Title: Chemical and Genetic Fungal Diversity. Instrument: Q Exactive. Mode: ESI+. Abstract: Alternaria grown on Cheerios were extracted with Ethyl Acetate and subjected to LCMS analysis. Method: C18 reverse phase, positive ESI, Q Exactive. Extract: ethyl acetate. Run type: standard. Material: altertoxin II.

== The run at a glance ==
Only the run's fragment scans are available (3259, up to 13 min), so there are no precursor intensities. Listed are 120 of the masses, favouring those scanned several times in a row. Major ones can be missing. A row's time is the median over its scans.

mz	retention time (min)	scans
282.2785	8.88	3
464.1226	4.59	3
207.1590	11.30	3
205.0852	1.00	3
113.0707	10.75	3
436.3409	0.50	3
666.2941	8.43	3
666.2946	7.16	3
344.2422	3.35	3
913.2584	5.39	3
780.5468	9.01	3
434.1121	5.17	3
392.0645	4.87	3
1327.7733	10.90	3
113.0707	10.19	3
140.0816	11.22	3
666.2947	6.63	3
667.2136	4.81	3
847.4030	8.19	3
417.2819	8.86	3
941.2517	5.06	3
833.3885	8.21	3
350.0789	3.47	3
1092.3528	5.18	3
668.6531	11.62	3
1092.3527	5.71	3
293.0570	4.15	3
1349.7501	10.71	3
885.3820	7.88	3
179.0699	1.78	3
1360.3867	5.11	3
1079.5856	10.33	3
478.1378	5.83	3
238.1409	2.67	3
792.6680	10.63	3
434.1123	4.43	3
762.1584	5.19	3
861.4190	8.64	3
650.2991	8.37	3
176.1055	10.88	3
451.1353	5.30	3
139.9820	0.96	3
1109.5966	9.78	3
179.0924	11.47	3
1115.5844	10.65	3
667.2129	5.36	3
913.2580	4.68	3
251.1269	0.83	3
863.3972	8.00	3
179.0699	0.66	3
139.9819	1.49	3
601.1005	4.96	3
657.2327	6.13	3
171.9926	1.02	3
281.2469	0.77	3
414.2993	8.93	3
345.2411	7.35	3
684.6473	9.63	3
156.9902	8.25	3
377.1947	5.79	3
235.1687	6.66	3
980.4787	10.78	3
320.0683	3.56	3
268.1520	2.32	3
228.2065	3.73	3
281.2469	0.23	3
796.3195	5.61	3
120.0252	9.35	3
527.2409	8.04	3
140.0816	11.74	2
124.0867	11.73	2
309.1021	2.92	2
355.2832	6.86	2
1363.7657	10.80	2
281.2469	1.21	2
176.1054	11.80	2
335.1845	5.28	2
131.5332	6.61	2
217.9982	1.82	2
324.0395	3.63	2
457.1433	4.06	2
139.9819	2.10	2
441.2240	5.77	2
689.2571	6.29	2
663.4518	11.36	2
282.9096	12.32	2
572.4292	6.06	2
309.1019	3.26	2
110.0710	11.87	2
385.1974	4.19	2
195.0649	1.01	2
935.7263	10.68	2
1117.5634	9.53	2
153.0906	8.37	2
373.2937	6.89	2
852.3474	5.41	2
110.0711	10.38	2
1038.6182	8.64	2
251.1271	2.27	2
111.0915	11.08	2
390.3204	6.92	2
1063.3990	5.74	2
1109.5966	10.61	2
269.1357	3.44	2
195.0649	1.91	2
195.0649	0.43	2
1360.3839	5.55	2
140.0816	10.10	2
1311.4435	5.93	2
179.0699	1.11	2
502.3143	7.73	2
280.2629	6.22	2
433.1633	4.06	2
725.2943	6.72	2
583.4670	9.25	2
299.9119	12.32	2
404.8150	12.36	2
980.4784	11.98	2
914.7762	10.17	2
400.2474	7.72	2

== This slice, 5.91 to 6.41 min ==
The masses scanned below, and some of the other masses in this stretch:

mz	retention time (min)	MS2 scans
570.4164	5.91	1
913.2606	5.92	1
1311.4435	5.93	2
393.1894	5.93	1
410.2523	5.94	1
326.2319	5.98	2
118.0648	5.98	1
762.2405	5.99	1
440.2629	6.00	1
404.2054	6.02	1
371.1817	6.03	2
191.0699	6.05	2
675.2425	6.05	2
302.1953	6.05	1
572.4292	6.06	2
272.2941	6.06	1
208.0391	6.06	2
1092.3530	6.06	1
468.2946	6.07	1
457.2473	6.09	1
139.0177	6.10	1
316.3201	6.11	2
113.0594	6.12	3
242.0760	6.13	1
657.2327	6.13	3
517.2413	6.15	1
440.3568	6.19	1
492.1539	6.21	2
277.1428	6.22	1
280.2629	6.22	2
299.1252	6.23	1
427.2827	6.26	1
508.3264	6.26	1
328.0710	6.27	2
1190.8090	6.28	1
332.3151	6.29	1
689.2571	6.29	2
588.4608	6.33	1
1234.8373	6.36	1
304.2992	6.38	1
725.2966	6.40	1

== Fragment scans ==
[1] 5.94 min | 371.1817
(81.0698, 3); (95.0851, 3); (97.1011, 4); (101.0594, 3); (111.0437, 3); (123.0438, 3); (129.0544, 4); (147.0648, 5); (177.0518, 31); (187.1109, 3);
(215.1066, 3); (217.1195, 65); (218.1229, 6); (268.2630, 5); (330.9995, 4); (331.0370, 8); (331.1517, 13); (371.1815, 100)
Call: C20H28NaO5+; most likely C20H28O5 as [M+Na]+. No structure assigned. Estimated probability 0.80.
Peak assignments: 81.0698: C6H9+; 95.0851: C7H11+; 97.1011: C7H13+; 101.0594: C5H9O2+; 111.0437: C6H7O2+; 123.0438: C7H7O2+; 129.0544: C6H9O3+; 147.0648: C6H11O4+; 177.0518: C8H10NaO3+ (C12H18O2 lost); 187.1109: C13H15O+ (C7H13NaO4 lost); 215.1066: C14H15O2+ (C6H13NaO3 lost); 217.1195: C12H18NaO2+ (C8H10O3 lost); 331.1517: C17H24NaO5+ (C3H4 lost); 371.1815: C20H28NaO5+ precursor
Candidates for C20H28O5 [M+Na]+, with the chance of each: 0.44 CC(=CC1CC(C)=CC(=O)O1)CCCC(C)(O)C1=CC(=O)C(C)(C)O1; 0.04 CC1CC2OC(=O)C3(C)CCCC(C)(C23)C12CC(=O)C1(CCOC1)O2; 0.52 not listed

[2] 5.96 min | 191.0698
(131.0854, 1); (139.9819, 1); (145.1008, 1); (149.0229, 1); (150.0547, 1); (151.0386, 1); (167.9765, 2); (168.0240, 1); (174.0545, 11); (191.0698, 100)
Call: Ion formula C11H11O3+; adduct and structure open. A better scan would help confirm this.

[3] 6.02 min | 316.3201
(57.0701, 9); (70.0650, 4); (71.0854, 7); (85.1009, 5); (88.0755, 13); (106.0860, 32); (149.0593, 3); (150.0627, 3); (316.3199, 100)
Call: Ion formula C19H42NO2+; adduct and structure open. Estimated probability 1.00.
Peak assignments: 57.0701: C4H9+; 71.0854: C5H11+; 85.1009: C6H13+; 316.3199: C19H42NO2+ precursor

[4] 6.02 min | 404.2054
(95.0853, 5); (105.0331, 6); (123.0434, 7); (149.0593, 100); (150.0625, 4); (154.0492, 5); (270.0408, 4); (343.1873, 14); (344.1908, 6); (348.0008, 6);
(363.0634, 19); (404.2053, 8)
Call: Best ion formula, uncertain: C22H30NO6+. Estimated probability 0.81.
Peak assignments: 95.0853: C7H11+; 105.0331: C7H5O+; 123.0434: C7H7O2+; 149.0593: C9H9O2+; 154.0492: C7H8NO3+; 404.2053: C22H30NO6+ precursor

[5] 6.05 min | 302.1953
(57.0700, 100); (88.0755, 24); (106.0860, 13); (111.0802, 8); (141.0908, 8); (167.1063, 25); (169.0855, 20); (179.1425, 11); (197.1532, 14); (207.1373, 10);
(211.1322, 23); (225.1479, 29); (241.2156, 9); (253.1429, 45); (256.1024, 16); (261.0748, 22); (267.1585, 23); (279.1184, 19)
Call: Ion formula C15H28NO5+; adduct and structure open. Estimated probability 1.00.
Peak assignments: 57.0700: C4H9+; 111.0802: C7H11O+ (C8H17NO4 lost); 141.0908: C8H13O2+ (C7H15NO3 lost); 167.1063: C10H15O2+ (C5H13NO3 lost); 169.0855: C9H13O3+ (C6H15NO2 lost); 179.1425: C12H19O+ (C3H9NO4 lost); 197.1532: C12H21O2+ (C3H7NO3 lost); 207.1373: C13H19O2+; 211.1322: C12H19O3+ (C3H9NO2 lost); 225.1479: C13H21O3+ (C2H7NO2 lost); 253.1429: C14H21O4+; 267.1585: C15H23O4+ (H2O + NH3 lost)

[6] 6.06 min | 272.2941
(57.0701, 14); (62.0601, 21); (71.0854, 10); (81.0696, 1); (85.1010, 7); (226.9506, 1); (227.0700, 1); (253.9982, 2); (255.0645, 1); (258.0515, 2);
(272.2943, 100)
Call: C17H38NO+; most likely C17H37NO as [M+H]+. No structure assigned. Estimated probability 0.97.
Peak assignments: 57.0701: C4H9+; 62.0601: C2H8NO+; 71.0854: C5H11+; 81.0696: C6H9+; 85.1010: C6H13+ (C11H25NO lost); 272.2943: C17H38NO+ precursor
Candidates for C17H37NO [M+H]+, with the chance of each: 0.12 CCCCCCCCCCCCCC(C)NCCO (in silico); 0.10 2-pentadecoxyethanamine, CCCCCCCCCCCCCCCOCCN; 0.78 not listed

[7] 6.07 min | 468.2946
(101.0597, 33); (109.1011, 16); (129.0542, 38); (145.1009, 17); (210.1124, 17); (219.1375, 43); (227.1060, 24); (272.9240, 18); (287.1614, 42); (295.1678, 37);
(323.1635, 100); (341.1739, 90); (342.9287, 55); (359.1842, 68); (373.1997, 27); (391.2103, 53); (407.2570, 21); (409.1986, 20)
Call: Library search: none. No confident formula. Low-mass fragments fit 145.1009 C11H13+, 129.0542 C6H9O3+, 109.1011 C8H13+, 101.0597 C5H9O2+.

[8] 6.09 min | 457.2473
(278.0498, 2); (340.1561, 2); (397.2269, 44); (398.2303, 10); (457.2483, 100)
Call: Best ion formula, uncertain: C29H33N2O3+. Estimated probability 0.71.
Peak assignments: 397.2269: C27H29N2O+ (C2H4O2 lost); 457.2483: C29H33N2O3+ precursor

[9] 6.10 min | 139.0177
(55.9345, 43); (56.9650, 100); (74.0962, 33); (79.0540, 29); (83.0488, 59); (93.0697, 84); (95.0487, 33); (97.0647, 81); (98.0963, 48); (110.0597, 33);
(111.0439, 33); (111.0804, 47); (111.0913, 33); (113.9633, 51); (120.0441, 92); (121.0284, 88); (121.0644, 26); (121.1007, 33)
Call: Reads as calcium adduct ion (CaC4H7N2O+). A better scan would help confirm this. Estimated probability 0.77.

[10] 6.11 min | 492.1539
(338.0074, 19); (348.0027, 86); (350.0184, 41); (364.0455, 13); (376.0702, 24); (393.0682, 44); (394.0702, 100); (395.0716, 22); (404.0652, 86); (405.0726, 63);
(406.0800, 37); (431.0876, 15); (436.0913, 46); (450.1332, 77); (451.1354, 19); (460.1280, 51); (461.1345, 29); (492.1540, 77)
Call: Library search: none. No confident formula. Precursor loses CH4O to 460.1280, C4H8 to 436.0913.

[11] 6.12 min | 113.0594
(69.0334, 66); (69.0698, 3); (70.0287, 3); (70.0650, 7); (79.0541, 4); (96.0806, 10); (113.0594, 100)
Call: Tentatively (Hydroxyethyl)methacrylate, C=C(C)C(=O)OCCO (C6H10O3, [M+H-H2O]+). Estimated probability 0.67.
Peak assignments: 69.0334: C4H5O+ (C2H4O lost); 69.0698: C5H9+ (CO2 lost); 113.0594: C6H9O2+ precursor
Candidates for C6H10O3 [M+H-H2O]+, with the chance of each: 0.67 (Hydroxyethyl)methacrylate, C=C(C)C(=O)OCCO; 0.33 not listed

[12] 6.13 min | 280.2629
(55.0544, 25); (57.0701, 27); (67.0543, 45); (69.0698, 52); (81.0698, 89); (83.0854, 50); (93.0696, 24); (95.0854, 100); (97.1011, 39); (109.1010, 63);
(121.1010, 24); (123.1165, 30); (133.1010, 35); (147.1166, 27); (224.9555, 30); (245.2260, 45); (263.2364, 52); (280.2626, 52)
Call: Tentatively the lipid FA 18:2 amide (C18H33NO, [M+H]+). Estimated probability 0.66.
Peak assignments: 55.0544: C4H7+; 57.0701: C4H9+; 67.0543: C5H7+; 69.0698: C5H9+; 81.0698: C6H9+ (C12H25NO lost); 83.0854: C6H11+ (C12H23NO lost); 93.0696: C7H9+ (C11H25NO lost); 95.0854: C7H11+ (C11H23NO lost); 97.1011: C7H13+ (C11H21NO lost); 109.1010: C8H13+ (C10H21NO lost); 121.1010: C9H13+ (C9H21NO lost); 123.1165: C9H15+ (C9H19NO lost); 133.1010: C10H13+; 147.1166: C11H15+; 245.2260: C18H29+ (H2O + NH3 lost); 263.2364: C18H31O+ (NH3 lost); 280.2626: C18H34NO+ precursor

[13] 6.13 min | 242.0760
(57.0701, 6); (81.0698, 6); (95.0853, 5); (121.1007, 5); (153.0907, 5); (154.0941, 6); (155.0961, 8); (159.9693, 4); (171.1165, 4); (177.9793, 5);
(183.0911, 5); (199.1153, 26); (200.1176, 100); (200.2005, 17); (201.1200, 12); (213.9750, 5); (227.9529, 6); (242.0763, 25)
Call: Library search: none. No confident formula. Low-mass fragments fit 57.0701 C4H9+.

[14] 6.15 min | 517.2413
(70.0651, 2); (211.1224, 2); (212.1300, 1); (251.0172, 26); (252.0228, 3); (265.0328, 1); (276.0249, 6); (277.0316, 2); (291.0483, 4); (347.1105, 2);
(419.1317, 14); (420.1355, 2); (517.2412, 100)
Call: C28H37O9+; most likely C28H36O9 as [M+H]+. No structure assigned. A better scan would help confirm this. Estimated probability 0.74.
Peak assignments: 251.0172: C11H7O7+; 265.0328: C12H9O7+; 276.0249: C13H8O7+•; 291.0483: C14H11O7+; 347.1105: C18H19O7+ (C10H18O2 lost); 419.1317: C21H23O9+ (C7H14 lost); 517.2412: C28H37O9+ precursor

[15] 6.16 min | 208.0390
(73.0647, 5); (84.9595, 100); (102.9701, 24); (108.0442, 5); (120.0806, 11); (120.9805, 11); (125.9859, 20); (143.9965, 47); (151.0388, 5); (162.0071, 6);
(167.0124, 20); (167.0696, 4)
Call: Reads as calcium adduct ion (CaC7H10N3O2+). Estimated probability 0.63.

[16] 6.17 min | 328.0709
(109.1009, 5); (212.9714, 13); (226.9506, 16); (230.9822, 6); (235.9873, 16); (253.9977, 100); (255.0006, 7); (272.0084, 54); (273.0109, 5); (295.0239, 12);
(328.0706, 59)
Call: Reads as iron adduct ion (FeC12H20N2O5+). Estimated probability 0.50.

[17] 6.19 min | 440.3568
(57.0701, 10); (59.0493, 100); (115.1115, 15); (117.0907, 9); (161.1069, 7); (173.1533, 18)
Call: C22H50NO7+; most likely C22H46O7 as [M+NH4]+. No structure assigned. Estimated probability 0.94.
Peak assignments: 57.0701: C4H9+; 59.0493: C3H7O+; 115.1115: C7H15O+; 117.0907: C6H13O2+; 173.1533: C10H21O2+
Candidates for C22H46O7 [M+NH4]+, with the chance of each: 0.29 CCCCOCC(C)OCC(C)OCC(C)OCC(C)OCC(C)OCC(C)O; 0.18 CCCCOC(C)COC(C)COC(C)COC(C)COC(C)COC(C)CO; 0.04 CC(C)COC(C)COC(C)COC(C)COC(C)COC(C)COC(C)CO; 0.49 not listed

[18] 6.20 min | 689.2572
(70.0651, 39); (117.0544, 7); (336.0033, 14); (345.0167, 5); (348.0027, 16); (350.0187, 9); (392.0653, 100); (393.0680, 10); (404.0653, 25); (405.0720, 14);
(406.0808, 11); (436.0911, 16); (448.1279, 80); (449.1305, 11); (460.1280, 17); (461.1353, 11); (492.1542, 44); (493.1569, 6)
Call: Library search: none. No confident formula. Low-mass fragments fit 117.0544 C5H9O3+, 70.0651 C4H8N+. Possible markers: 70.0651 (proline immonium).

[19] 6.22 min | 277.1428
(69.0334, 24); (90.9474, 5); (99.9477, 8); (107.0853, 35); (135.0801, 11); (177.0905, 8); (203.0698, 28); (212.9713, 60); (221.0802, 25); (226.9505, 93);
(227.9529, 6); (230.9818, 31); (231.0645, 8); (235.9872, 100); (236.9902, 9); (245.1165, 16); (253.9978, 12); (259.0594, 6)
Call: Best ion formula, uncertain: C16H21O4+. May be an in-source fragment. Much of the strong signal is not assigned to this ion.

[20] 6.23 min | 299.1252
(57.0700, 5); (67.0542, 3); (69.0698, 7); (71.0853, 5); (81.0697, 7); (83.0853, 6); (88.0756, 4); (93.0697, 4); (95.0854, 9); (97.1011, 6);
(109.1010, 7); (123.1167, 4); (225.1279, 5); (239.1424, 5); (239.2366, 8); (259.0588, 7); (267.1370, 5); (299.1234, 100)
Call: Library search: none. No confident formula. Low-mass fragments fit 123.1167 C9H15+, 109.1010 C8H13+, 97.1011 C7H13+, 95.0854 C7H11+, 93.0697 C7H9+, 88.0756 C4H10NO+, 83.0853 C6H11+, 81.0697 C6H9+, 71.0853 C5H11+, 69.0698 C5H9+, 67.0542 C5H7+, 57.0700 C4H9+.

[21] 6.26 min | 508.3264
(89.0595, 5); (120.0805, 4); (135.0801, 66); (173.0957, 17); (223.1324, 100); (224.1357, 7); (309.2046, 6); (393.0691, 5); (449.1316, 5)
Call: C28H46NO7+; most likely C28H42O7 as [M+NH4]+. No structure assigned. Estimated probability 0.96.
Peak assignments: 135.0801: C9H11O+; 173.0957: C12H13O+; 223.1324: C13H19O3+; 309.2046: C18H29O4+ (C10H17NO3 lost)
Candidates for C28H42O7 [M+NH4]+, with the chance of each: 0.49 CCCCOCCOCC(O)COc1ccc(C(C)(C)c2ccc(OCC(O)COC)cc2)cc1; 0.51 not listed

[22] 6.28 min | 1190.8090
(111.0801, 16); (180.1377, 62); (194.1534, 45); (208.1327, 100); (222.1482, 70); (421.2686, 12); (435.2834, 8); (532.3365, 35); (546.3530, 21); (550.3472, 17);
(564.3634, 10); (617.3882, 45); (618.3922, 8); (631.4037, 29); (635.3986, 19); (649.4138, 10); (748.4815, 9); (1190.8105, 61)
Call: C60H108N11O13+; most likely C60H107N11O13 as [M+H]+. No structure assigned. Estimated probability 0.83. Likely class: Peptidomimetics.
Peak assignments: 111.0801: C7H11O+; 180.1377: C11H18NO+; 194.1534: C12H20NO+; 208.1327: C12H18NO2+; 222.1482: C13H20NO2+; 1190.8105: C60H108N11O13+ precursor
Candidates for C60H107N11O13 [M+H]+, with the chance of each: 0.12 CCC(=O)CC(O)CC(C)CC(NC(=O)C1CC(C)CN1C(=O)C=CC(C)CC)C(=O)NC(C(=O)NC(C)(C)C(=O)NC(CC(C)C)C(=O)NC(CC(C)C)C(=O)NC(C)(C)C(=O)NC(C)(C)C(=O)NCCC(=O)NC(C)CN)C(O)C(C)C; 0.88 not listed

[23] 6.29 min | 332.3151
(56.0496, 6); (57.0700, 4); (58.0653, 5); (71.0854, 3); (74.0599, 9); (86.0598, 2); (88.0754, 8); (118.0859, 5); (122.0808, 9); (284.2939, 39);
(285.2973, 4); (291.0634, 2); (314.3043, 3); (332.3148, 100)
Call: Best ion formula, uncertain: C19H42NO3+. Estimated probability 0.82.
Peak assignments: 56.0496: C3H6N+; 57.0700: C4H9+; 58.0653: C3H8N+; 71.0854: C5H11+; 74.0599: C3H8NO+; 86.0598: C4H8NO+; 88.0754: C4H10NO+; 118.0859: C5H12NO2+; 122.0808: C4H12NO3+; 284.2939: C18H38NO+ (CH4O2 lost); 314.3043: C19H40NO2+ (H2O lost); 332.3148: C19H42NO3+ precursor

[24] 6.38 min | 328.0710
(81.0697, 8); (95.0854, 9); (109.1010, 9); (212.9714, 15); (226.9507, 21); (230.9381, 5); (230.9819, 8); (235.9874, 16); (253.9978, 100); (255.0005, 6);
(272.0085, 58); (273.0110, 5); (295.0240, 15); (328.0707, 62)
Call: Reads as iron adduct ion (FeC12H20N2O5+). Estimated probability 0.50.

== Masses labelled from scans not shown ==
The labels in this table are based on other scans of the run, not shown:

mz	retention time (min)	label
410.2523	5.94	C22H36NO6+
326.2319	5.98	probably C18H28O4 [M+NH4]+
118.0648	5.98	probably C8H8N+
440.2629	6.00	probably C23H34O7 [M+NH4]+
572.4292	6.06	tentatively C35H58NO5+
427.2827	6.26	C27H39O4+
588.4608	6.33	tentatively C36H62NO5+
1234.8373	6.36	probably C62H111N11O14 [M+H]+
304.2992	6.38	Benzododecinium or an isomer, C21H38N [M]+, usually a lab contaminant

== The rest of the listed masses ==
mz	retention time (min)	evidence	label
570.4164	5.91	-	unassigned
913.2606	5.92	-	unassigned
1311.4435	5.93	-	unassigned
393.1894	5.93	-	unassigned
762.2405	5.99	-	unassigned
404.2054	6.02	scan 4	tentatively C22H30NO6+
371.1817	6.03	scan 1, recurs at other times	probably C20H28O5 [M+Na]+ (perhaps background, or a peak's tail)
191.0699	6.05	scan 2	probably C11H11O3+
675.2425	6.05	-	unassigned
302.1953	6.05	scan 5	C15H28NO5+
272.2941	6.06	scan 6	probably C17H37NO [M+H]+
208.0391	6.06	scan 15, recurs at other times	probably a calcium adduct ion (perhaps background, or a peak's tail)
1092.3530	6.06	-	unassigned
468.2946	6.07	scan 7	unassigned
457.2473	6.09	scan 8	tentatively C29H33N2O3+
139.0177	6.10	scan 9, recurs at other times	probably a calcium adduct ion (perhaps background, or a peak's tail)
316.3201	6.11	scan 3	C19H42NO2+
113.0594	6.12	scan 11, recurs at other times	tentatively (Hydroxyethyl)methacrylate, C6H10O3 [M+H-H2O]+, usually a lab contaminant (perhaps background, or a peak's tail)
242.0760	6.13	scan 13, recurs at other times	unassigned (perhaps background, or a peak's tail)
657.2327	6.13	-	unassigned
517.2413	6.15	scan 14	probably C28H36O9 [M+H]+
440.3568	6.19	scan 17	probably C22H46O7 [M+NH4]+
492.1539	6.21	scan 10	unassigned
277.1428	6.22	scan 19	tentatively C16H21O4+ (the spectrum may be mixed)
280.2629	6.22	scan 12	tentatively FA 18:2 amide, C18H33NO [M+H]+
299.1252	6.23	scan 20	unassigned
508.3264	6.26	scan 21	probably C28H42O7 [M+NH4]+
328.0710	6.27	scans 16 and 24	probably an iron adduct ion
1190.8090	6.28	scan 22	probably C60H107N11O13 [M+H]+
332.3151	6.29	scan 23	tentatively C19H42NO3+
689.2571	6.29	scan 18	unassigned
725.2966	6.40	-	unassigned